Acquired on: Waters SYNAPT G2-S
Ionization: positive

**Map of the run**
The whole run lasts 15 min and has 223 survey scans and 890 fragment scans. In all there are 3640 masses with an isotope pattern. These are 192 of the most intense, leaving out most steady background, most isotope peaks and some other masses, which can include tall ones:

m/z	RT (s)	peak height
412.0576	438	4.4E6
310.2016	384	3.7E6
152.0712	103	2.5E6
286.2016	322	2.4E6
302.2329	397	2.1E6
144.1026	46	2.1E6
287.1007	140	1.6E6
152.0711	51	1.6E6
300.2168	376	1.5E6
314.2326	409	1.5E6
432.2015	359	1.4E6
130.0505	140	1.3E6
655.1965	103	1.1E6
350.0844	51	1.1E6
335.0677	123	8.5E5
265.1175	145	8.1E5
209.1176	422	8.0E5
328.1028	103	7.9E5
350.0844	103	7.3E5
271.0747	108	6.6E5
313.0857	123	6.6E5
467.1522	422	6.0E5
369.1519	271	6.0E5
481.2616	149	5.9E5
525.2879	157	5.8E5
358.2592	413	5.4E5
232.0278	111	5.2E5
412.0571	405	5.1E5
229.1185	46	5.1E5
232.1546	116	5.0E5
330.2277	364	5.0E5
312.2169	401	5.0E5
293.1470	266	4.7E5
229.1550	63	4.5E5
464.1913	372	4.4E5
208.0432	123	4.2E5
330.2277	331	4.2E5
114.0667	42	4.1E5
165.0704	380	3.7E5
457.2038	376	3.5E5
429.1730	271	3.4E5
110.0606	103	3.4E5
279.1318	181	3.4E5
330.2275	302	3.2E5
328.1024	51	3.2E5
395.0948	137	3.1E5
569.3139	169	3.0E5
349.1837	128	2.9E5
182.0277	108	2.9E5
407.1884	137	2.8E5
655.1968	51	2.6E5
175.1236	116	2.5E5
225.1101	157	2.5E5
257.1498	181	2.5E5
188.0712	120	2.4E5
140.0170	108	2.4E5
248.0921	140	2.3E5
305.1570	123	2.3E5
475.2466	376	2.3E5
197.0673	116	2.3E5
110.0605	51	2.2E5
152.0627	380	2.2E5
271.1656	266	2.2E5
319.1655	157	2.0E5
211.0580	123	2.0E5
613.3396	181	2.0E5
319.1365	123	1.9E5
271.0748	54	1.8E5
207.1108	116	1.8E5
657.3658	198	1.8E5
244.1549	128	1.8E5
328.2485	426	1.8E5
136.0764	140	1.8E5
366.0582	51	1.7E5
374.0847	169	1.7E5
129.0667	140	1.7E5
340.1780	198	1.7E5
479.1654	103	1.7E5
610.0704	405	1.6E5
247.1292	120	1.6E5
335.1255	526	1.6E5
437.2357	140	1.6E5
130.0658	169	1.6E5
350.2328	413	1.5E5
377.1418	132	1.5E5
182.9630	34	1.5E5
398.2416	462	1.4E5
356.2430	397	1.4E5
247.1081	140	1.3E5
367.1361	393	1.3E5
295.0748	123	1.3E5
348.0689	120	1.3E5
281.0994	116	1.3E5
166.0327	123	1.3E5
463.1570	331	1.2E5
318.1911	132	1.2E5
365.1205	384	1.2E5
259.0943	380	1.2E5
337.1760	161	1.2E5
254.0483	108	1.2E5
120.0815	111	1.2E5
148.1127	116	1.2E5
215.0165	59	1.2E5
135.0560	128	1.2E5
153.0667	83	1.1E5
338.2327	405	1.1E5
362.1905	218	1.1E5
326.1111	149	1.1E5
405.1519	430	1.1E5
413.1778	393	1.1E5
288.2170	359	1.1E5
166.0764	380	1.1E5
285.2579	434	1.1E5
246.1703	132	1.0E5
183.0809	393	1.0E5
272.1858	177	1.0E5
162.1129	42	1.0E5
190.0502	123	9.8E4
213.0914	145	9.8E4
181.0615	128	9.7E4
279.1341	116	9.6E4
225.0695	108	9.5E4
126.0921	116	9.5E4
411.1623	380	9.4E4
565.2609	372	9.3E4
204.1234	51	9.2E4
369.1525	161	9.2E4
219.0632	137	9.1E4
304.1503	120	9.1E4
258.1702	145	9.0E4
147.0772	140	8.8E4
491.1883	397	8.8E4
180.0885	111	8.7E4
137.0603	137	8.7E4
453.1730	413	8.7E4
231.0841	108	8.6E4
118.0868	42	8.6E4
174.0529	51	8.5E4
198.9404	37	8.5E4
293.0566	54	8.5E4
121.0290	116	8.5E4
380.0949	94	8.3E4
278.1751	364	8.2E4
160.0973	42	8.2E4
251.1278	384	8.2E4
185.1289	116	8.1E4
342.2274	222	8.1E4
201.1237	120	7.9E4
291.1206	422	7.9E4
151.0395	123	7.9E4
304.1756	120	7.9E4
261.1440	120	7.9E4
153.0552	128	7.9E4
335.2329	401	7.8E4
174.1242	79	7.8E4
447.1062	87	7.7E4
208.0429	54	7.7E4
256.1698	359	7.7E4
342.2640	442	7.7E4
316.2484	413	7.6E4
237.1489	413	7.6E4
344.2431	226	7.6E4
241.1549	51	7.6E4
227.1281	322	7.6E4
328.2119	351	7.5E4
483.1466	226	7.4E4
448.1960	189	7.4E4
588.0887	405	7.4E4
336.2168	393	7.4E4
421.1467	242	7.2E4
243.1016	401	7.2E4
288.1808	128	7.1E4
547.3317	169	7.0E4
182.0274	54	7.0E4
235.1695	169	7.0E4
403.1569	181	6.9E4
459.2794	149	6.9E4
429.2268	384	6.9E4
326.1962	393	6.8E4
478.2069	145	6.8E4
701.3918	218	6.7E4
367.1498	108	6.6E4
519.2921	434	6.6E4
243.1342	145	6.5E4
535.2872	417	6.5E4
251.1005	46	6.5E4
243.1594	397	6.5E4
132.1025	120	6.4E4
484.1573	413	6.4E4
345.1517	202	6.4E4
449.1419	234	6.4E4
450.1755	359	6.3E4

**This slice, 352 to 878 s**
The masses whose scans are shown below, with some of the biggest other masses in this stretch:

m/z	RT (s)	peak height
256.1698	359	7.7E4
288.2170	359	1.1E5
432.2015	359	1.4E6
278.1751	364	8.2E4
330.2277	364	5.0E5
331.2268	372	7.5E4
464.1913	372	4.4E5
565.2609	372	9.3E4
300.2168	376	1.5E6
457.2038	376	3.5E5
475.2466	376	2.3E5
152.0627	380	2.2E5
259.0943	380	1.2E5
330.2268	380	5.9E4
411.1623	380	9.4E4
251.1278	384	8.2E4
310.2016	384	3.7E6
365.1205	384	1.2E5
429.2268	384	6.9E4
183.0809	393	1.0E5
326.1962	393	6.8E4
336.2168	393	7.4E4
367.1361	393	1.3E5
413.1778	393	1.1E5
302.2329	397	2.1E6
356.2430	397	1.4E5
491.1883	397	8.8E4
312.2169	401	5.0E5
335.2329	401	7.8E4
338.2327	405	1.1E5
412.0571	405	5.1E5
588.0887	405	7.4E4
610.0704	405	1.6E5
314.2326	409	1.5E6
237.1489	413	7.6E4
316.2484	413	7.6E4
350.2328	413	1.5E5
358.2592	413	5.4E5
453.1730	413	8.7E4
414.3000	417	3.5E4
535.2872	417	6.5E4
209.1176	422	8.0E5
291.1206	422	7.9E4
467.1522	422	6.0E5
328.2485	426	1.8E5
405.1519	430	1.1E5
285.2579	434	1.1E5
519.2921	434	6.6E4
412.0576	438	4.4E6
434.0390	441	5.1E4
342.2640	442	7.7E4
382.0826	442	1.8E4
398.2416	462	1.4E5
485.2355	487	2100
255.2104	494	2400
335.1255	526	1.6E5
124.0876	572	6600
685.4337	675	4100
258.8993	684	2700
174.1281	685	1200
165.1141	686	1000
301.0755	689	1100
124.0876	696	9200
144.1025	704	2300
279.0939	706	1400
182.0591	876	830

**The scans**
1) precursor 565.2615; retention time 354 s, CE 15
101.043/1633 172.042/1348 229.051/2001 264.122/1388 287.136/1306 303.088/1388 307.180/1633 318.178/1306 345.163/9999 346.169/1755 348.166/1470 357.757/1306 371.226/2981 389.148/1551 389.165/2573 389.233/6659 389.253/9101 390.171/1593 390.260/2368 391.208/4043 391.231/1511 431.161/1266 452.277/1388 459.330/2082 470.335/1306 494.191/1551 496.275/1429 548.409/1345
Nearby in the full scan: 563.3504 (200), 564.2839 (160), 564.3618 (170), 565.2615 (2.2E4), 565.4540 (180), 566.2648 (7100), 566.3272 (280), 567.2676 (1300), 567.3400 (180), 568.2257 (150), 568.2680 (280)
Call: Ion C27H42NaO11+, likely [M+Na]+ of C27H42O11; structure open. Class: Steroids and steroid derivatives. This scan alone may not settle the call.
Candidates for C27H42O11 [M+Na]+, with the chance of each: Cortolone-3-glucuronide, CC12CC(OC3OC(C(=O)O)C(O)C(O)C3O)CCC1CCC1C2C(=O)CC2(C)C1CCC2(O)C(O)CO: 0.19 | CC12CCC(O)CC1CCC1C2C(O)CC2(C)C1CCC2(O)C(=O)COC1OC(C(=O)O)C(O)C(O)C1O: 0.10 | CC12CCC(OC3OC(C(=O)O)C(O)C(O)C3O)CC1CCC1C2C(O)CC2(C)C1CCC2(O)C(=O)CO: 0.07 | CC12CC(=O)C(OC3OC(C(=O)O)C(O)C(O)C3O)CC1CCC1C2C(O)CC2(C)C1CCC2(O)CCO: 0.05 | not listed: 0.59
Peak formulas, by exact mass: 391.208 = C20H32NaO6+ | 371.226 = C16H35O9+ | 303.088 = C16H15O6+ | 287.136 = C10H23O9+ | 229.051 = C13H9O4+

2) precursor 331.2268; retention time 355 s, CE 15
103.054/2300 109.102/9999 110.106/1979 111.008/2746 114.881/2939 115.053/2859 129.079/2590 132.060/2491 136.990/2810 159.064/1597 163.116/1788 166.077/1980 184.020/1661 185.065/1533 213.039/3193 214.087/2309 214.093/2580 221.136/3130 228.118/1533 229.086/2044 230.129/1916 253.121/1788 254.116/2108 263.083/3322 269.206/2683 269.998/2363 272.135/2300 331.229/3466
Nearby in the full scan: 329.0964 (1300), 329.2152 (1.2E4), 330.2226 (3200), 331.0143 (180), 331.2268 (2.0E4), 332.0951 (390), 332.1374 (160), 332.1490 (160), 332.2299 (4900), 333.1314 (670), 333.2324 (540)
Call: Tentative composition C21H31O3+. Some main peaks are unassigned, so the spectrum may be mixed.

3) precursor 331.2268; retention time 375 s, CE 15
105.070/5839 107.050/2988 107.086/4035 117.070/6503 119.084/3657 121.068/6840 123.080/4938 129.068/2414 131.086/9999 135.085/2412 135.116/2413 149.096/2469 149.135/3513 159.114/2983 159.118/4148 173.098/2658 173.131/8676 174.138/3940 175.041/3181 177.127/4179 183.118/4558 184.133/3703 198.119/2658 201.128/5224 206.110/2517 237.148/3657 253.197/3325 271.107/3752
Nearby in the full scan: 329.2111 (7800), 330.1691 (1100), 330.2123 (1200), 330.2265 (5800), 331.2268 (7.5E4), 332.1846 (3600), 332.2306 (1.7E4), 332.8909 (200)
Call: Composition C21H31O3+; not identified further.
Peak formulas, by exact mass: 253.197 = C19H25+ (loss of C2H6O3) | 237.148 = C14H21O3+ (loss of C7H10) | 201.128 = C14H17O+ | 183.118 = C14H15+ | 177.127 = C12H17O+ | 173.131 = C13H17+ | 159.118 = C12H15+ | 149.096 = C10H13O+ | 135.116 = C10H15+ | 131.086 = C10H11+ | 123.080 = C8H11O+ | 119.084 = C9H11+ | 117.070 = C9H9+ | 107.086 = C8H11+ | 107.050 = C7H7O+ | 105.070 = C8H9+

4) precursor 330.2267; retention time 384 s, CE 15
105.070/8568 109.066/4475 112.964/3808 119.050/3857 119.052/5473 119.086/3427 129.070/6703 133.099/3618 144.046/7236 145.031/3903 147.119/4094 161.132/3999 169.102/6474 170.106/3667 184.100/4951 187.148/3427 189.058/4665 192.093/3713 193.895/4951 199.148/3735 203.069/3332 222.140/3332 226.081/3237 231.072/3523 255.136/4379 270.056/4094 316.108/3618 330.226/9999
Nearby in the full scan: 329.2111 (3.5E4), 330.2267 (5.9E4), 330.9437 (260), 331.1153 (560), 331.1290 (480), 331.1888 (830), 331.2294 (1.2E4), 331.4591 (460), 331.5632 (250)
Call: Tentative composition C17H32NO5+. This ion alone may not settle the call. Some main peaks are unassigned, so the spectrum may be mixed.

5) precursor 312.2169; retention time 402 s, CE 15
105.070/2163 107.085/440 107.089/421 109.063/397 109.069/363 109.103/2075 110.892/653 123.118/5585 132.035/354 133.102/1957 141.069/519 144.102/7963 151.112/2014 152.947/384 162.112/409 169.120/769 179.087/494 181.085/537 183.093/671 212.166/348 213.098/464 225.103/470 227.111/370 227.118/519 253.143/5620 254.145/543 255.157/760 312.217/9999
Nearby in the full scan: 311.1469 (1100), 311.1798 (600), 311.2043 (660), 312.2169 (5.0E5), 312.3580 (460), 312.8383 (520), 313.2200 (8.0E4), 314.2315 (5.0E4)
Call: Composition C17H30NO4+; not identified further.
Candidates for C17H29NO4 [M+H]+, with the chance of each: CC(C)=CCCC(C)=CC(=O)OC(CC(=O)[O-])C[N+](C)(C)C: 0.22 | not listed: 0.78
Peak formulas, by exact mass: 312.217 = C17H30NO4+ precursor | 253.143 = C14H21O4+ (loss of C3H9N) | 212.166 = C12H22NO2+ | 181.085 = C10H13O3+ | 162.112 = C7H16NO3+ | 151.112 = C10H15O+ | 144.102 = C7H14NO2+ | 133.102 = C10H13+ | 123.118 = C9H15+ | 107.085 = C8H11+ | 105.070 = C8H9+

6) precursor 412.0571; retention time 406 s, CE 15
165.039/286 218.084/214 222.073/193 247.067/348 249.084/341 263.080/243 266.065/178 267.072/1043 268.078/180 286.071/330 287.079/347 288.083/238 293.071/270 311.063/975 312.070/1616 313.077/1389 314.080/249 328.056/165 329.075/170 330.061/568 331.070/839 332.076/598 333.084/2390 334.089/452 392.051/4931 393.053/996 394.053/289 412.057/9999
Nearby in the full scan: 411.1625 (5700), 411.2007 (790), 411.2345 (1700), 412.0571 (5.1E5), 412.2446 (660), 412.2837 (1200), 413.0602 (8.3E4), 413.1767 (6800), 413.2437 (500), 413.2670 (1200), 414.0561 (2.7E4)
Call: Tentatively Carboxylic acid celecoxib, NS(=O)(=O)c1ccc(-n2nc(C(F)(F)F)cc2-c2ccc(C(=O)O)cc2)cc1 or a related isomer (C17H12F3N3O4S, [M+H]+). Class: Azoles.
Candidates for C17H12F3N3O4S [M+H]+, with the chance of each: Carboxylic acid celecoxib, NS(=O)(=O)c1ccc(-n2nc(C(F)(F)F)cc2-c2ccc(C(=O)O)cc2)cc1: 0.48 | not listed: 0.52
Peak formulas, by exact mass: 412.057 = C17H13F3N3O4S+ precursor | 392.051 = C17H12F2N3O4S+ (loss of HF) | 333.084 = C17H12F3N2O2+ (loss of HNO2S) | 330.061 = C17H13FNO3S+ (loss of F2N2O) | 313.077 = C17H11F2N2O2+ (loss of H2FNO2S) | 293.071 = C14H11F2N2O3+ | 287.079 = C16H10F3N2+

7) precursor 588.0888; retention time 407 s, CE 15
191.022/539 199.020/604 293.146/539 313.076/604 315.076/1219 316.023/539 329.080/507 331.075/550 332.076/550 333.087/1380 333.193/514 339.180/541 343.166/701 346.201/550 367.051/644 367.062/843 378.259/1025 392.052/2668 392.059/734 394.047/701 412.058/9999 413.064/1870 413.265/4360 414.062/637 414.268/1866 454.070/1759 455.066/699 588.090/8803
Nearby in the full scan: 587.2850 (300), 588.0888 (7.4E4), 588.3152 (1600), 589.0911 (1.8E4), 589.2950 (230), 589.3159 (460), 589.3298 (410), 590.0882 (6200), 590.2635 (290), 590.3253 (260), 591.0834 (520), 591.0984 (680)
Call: Likely celecoxib glucuronide, NS(=O)(=O)c1ccc(-n2nc(C(F)(F)F)cc2-c2ccc(C(=O)OC3OC(C(=O)O)C(O)C(O)C3O)cc2)cc1 or a close isomer (C23H20F3N3O10S, [M+H]+).

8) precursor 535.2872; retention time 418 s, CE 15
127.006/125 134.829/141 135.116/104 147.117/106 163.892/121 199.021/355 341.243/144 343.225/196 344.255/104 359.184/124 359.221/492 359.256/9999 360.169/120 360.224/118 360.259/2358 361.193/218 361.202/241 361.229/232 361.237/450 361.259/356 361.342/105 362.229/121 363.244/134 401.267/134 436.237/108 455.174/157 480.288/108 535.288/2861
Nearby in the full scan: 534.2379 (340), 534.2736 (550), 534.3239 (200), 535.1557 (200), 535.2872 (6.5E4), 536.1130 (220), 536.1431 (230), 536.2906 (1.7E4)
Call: Ion C27H44NaO9+, likely [M+Na]+ of C27H44O9; structure open. Class: Steroids and steroid derivatives.
Candidates for C27H44O9 [M+Na]+, with the chance of each: Pregnanetriol 3a-O-b-glucuronide, CC(O)C1(O)CCC2C3CCC4CC(OC5OC(C(=O)O)C(O)C(O)C5O)CCC4(C)C3CCC21C: 0.09 | CC(O)C1CCC2C3CC(O)C4CC(OC5OC(C(=O)O)C(O)C(O)C5O)CCC4(C)C3CCC12C: 0.04 | not listed: 0.87
Peak formulas, by exact mass: 535.288 = C27H44NaO9+ precursor | 359.256 = C21H36NaO3+

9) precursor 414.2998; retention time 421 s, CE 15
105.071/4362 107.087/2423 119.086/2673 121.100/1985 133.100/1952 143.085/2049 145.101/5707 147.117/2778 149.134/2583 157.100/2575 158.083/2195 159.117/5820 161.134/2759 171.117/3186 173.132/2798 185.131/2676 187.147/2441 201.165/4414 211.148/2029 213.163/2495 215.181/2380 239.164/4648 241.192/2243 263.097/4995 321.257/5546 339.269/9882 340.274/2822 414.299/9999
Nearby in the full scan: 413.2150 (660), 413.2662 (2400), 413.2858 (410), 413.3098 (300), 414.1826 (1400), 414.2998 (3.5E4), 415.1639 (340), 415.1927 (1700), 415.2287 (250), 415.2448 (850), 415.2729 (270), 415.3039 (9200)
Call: Composition C26H40NO3+; not identified further.
Peak formulas, by exact mass: 414.299 = C26H40NO3+ precursor | 339.269 = C24H35O+ (loss of C2H5NO2) | 321.257 = C24H33+ (loss of C2H7NO3) | 239.164 = C14H23O3+ | 215.181 = C16H23+ | 213.163 = C16H21+ | 211.148 = C16H19+ | 201.165 = C15H21+ | 187.147 = C14H19+ | 185.131 = C14H17+ | 173.132 = C13H17+ | 171.117 = C13H15+ | 161.134 = C12H17+ | 159.117 = C12H15+ | 158.083 = C7H12NO3+ | 147.117 = C11H15+ | 145.101 = C11H13+ | 143.085 = C11H11+ | 121.100 = C9H13+ | 119.086 = C9H11+ | 105.071 = C8H9+

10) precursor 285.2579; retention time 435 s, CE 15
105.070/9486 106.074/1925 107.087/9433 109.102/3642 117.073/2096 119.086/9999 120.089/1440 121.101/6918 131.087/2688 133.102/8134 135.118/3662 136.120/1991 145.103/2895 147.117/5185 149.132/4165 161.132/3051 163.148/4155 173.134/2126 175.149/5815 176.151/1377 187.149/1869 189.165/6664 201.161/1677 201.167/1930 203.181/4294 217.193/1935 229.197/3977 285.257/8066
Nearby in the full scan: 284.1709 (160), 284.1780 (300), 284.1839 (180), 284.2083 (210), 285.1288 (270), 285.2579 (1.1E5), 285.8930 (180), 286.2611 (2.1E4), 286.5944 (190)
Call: Composition C21H33+; not identified further.
Peak formulas, by exact mass: 285.257 = C21H33+ precursor | 229.197 = C17H25+ (loss of C4H8) | 217.193 = C16H25+ (loss of C5H8) | 203.181 = C15H23+ (loss of C6H10) | 189.165 = C14H21+ (loss of C7H12) | 187.149 = C14H19+ (loss of C7H14) | 175.149 = C13H19+ | 173.134 = C13H17+ | 163.148 = C12H19+ | 161.132 = C12H17+ | 149.132 = C11H17+ | 147.117 = C11H15+ | 135.118 = C10H15+ | 133.102 = C10H13+ | 131.087 = C10H11+ | 121.101 = C9H13+ | 119.086 = C9H11+ | 109.102 = C8H13+ | 107.087 = C8H11+ | 105.070 = C8H9+

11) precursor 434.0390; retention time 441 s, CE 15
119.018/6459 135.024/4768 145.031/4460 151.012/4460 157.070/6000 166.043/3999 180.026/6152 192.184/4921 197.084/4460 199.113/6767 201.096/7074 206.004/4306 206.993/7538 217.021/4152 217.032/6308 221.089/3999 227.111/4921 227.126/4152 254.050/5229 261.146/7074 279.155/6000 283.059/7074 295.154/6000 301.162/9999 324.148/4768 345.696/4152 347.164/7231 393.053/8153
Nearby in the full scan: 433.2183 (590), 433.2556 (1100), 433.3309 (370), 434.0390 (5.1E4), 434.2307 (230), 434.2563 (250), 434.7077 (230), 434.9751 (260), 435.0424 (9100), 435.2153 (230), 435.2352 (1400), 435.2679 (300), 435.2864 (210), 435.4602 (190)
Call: Composition C17H12F3N3NaO4S+; not identified further. This ion alone may not settle the call.

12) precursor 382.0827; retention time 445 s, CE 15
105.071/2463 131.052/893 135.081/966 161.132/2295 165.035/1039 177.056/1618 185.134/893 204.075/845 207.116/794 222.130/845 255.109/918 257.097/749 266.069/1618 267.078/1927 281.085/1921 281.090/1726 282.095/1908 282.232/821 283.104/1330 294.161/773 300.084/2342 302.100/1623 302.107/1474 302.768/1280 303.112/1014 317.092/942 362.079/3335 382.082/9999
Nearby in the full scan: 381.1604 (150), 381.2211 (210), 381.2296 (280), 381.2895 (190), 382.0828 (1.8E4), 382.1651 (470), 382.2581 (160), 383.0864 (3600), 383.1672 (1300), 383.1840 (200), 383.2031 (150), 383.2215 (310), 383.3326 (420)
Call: [M+H]+ of C17H14F3N3O2S; best candidate, uncertain: celecoxib, Cc1ccc(-c2cc(C(F)(F)F)nn2-c2ccc(S(N)(=O)=O)cc2)cc1. Class: Azoles.
Candidates for C17H14F3N3O2S [M+H]+, with the chance of each: celecoxib, Cc1ccc(-c2cc(C(F)(F)F)nn2-c2ccc(S(N)(=O)=O)cc2)cc1: 0.61 | Cc1cccc(-c2cc(C(F)(F)F)nn2-c2ccc(S(N)(=O)=O)cc2)c1: 0.06 | not listed: 0.33
Peak formulas, by exact mass: 382.082 = C17H15F3N3O2S+ precursor | 362.079 = C17H14F2N3O2S+ (loss of HF) | 303.112 = C17H14F3N2+ (loss of HNO2S) | 302.100 = C17H14F2NO2+ (loss of HFN2S) | 282.095 = C17H13FNO2+ (loss of H2F2N2S) | 267.078 = C13H13F2N2S+ | 257.097 = C16H14FO2+ | 207.116 = C16H15+ | 204.075 = C8H9F3N3+ | 165.035 = C9H6FO2+ | 131.052 = C6H11OS+

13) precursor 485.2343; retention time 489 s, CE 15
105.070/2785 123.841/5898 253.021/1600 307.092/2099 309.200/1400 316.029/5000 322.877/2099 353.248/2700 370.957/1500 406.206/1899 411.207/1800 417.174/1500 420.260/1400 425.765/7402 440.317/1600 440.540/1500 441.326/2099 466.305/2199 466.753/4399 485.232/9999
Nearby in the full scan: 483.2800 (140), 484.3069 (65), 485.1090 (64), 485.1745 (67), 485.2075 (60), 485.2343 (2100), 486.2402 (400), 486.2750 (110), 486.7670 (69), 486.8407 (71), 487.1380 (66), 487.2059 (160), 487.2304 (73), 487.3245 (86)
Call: Losses from the precursor: C5H8 to 417.174, C6H8O6 to 309.200.

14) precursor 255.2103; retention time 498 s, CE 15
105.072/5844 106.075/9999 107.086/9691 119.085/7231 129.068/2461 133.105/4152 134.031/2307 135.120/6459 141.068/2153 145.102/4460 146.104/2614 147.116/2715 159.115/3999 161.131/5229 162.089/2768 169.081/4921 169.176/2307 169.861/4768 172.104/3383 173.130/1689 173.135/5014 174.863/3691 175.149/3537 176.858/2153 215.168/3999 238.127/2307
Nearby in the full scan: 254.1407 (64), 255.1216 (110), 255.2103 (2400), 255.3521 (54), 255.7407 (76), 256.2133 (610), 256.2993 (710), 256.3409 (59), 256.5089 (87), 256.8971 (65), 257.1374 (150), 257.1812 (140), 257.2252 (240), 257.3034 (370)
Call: Tentative composition C19H27+. This scan alone may not settle the call. Some main peaks are unassigned, so the spectrum may be mixed.

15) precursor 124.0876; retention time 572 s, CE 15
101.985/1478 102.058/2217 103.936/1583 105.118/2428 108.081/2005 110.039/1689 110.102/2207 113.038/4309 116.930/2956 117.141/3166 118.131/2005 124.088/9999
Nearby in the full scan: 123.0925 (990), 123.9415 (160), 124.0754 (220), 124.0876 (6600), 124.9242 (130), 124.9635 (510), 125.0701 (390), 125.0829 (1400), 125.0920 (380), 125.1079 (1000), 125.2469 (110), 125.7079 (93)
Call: Tentative composition C6H10N3+. This scan alone may not settle the call. Some main peaks are unassigned, so the spectrum may be mixed.

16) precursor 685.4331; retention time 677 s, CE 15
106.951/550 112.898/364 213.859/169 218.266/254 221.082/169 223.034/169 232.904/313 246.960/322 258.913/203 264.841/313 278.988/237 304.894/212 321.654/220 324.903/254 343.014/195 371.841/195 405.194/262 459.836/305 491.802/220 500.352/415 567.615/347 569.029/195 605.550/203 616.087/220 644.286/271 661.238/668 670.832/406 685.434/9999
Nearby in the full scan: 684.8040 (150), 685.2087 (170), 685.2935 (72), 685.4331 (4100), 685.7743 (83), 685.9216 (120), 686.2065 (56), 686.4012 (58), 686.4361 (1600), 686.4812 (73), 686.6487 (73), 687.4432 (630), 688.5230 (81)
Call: Composition C42H63NaO4P+; not identified further. This ion alone may not settle the call.

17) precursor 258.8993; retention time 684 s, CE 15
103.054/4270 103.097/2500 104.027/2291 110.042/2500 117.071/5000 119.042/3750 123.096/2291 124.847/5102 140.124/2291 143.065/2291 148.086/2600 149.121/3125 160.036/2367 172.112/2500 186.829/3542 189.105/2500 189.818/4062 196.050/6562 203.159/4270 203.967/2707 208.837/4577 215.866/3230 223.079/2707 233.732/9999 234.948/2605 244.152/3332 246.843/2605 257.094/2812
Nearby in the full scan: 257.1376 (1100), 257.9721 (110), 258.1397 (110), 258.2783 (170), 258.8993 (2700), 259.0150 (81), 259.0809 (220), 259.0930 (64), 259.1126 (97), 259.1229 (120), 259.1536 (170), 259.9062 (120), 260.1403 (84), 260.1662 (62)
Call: Not annotated.

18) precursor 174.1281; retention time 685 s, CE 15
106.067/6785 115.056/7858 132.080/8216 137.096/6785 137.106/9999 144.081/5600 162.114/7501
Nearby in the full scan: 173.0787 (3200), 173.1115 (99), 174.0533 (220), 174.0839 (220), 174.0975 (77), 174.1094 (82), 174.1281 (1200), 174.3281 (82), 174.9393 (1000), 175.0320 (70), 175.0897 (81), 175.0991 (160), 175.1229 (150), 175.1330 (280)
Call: Tentative composition C12H16N+. The spectrum may be mixed.
Candidates for C12H15N [M+H]+, with the chance of each: 4-(2-methyl-2-prop-1-en-2-ylcyclopropyl)pyridine, C=C(C)C1(C)CC1c1ccncc1: 0.12 | 3,5-dicyclopropylaniline, Nc1cc(C2CC2)cc(C2CC2)c1: 0.04 | not listed: 0.84
Peak formulas, by exact mass: 144.081 = C10H10N+ (loss of C2H6) | 132.080 = C9H10N+ (loss of C3H6) | 115.056 = C9H7+ (loss of C3H9N) | 106.067 = C7H8N+ (loss of C5H8)

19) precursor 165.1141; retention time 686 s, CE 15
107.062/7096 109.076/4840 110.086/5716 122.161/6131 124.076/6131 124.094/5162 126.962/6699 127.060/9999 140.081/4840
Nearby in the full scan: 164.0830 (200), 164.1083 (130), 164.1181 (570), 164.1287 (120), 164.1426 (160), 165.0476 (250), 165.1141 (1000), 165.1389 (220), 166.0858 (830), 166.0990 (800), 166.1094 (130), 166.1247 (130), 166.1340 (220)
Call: Tentative composition C8H13N4+. This scan alone may not settle the call. The spectrum may be mixed.

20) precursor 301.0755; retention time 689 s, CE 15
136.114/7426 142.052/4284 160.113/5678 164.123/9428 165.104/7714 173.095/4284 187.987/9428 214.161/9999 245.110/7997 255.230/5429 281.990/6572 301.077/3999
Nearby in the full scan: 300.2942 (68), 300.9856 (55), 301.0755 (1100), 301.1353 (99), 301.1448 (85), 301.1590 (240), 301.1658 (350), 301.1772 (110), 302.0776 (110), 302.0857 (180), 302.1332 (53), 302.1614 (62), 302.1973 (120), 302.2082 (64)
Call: Composition C18H15NaOP+; not identified further. This ion alone may not settle the call. Some main peaks are unassigned, so the spectrum may be mixed. The spectrum may be mixed.

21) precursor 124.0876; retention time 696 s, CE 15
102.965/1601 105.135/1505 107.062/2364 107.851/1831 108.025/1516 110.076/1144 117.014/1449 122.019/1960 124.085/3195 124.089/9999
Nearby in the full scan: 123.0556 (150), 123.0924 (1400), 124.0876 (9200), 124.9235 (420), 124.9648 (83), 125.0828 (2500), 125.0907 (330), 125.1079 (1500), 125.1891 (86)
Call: Tentative composition C6H10N3+. This scan alone may not settle the call.

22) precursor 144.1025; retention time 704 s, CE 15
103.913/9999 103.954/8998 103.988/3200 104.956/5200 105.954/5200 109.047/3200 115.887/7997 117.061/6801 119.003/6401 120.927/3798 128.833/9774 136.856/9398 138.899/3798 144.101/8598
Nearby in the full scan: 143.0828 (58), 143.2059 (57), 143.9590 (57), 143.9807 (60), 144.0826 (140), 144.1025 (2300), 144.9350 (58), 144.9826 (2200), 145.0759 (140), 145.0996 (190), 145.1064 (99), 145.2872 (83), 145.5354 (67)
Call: Tentative composition C7H14NO2+. This scan alone may not settle the call. Some main peaks are unassigned, so the spectrum may be mixed.

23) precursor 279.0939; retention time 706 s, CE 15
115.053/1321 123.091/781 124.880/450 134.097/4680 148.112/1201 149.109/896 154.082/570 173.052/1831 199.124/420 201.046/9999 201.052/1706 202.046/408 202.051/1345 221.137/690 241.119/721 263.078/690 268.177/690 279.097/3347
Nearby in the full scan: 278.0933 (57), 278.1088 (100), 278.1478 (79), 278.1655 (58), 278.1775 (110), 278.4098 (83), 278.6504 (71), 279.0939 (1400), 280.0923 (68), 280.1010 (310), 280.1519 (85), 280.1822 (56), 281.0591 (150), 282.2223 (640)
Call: Likely Triphenylphosphine oxide, O=P(c1ccccc1)(c1ccccc1)c1ccccc1 (C18H15OP, [M+H]+). Class: Benzene and substituted derivatives.
Candidates for C18H15OP [M+H]+, with the chance of each: Triphenylphosphine oxide, O=P(c1ccccc1)(c1ccccc1)c1ccccc1: 0.84 | not listed: 0.16
Peak formulas, by exact mass: 201.046 = C12H10OP+ (loss of C6H6)

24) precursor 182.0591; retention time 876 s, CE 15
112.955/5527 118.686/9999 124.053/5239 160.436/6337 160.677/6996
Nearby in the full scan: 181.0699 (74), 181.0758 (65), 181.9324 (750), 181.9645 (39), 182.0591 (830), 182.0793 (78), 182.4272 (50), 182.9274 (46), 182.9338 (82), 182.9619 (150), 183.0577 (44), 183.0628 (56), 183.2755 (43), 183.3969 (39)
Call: Tentative composition C7H13KNO2+. This ion alone may not settle the call. Some main peaks are unassigned, so the spectrum may be mixed. The spectrum may be mixed.

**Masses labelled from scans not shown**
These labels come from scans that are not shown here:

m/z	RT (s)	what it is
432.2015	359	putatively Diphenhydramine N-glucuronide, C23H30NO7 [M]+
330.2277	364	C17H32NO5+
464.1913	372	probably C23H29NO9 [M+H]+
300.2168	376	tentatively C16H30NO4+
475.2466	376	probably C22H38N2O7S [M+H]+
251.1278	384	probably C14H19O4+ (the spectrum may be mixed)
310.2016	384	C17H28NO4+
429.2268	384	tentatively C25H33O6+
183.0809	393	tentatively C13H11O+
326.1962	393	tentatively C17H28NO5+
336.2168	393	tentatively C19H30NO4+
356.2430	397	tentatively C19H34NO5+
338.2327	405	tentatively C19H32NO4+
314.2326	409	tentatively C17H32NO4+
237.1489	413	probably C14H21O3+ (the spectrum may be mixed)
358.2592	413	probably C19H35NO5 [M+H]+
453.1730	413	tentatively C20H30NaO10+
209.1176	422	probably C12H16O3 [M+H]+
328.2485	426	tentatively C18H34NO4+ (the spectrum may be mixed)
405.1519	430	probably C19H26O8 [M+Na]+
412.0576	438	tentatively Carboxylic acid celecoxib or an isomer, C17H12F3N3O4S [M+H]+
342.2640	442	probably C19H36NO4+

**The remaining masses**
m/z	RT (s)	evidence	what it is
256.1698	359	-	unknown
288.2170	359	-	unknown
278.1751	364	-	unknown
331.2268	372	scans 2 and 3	tentatively C21H31O3+ (the spectrum may be mixed)
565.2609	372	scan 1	probably C27H42O11 [M+Na]+
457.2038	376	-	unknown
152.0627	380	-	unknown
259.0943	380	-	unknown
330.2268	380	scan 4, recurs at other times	tentatively C17H32NO5+ (the spectrum may be mixed) (perhaps background, or a peak's tail)
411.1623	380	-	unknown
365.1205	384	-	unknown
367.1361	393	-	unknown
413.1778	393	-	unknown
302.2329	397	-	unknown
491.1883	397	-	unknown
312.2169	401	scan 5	C17H30NO4+
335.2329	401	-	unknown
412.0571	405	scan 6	tentatively Carboxylic acid celecoxib or an isomer, C17H12F3N3O4S [M+H]+
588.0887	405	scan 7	likely celecoxib glucuronide or an isomer, C23H20F3N3O10S [M+H]+
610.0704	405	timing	probably [M+Na]+ of the molecule that gives 588.0887 (likely celecoxib glucuronide or an isomer)
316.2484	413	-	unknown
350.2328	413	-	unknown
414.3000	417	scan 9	C26H40NO3+
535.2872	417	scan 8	probably C27H44O9 [M+Na]+
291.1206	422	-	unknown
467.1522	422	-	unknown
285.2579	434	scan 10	C21H33+
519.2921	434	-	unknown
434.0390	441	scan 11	probably C17H12F3N3NaO4S+
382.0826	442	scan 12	tentatively celecoxib, C17H14F3N3O2S [M+H]+
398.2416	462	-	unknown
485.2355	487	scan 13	unknown
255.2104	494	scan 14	tentatively C19H27+ (the spectrum may be mixed)
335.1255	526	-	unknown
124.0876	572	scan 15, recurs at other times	tentatively C6H10N3+ (the spectrum may be mixed) (perhaps background, or a peak's tail)
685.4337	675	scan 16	probably C42H63NaO4P+
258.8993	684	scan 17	unknown
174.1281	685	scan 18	tentatively C12H16N+ (the spectrum may be mixed)
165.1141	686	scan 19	tentatively C8H13N4+ (the spectrum may be mixed)
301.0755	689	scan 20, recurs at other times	probably C18H15NaOP+ (the spectrum may be mixed) (perhaps background, or a peak's tail)
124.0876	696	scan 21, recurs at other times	tentatively C6H10N3+ (perhaps background, or a peak's tail)
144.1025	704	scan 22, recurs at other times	tentatively C7H14NO2+ (the spectrum may be mixed) (perhaps background, or a peak's tail)
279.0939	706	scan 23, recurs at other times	likely Triphenylphosphine oxide, C18H15OP [M+H]+, usually a lab contaminant (perhaps background, or a peak's tail)
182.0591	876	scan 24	tentatively C7H13KNO2+ (the spectrum may be mixed)

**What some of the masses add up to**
- At 405 s, 2 masses probably come from one molecule, likely celecoxib glucuronide or an isomer (C23H20F3N3O10S): 588.0887 [M+H]+ and 610.0704 [M+Na]+.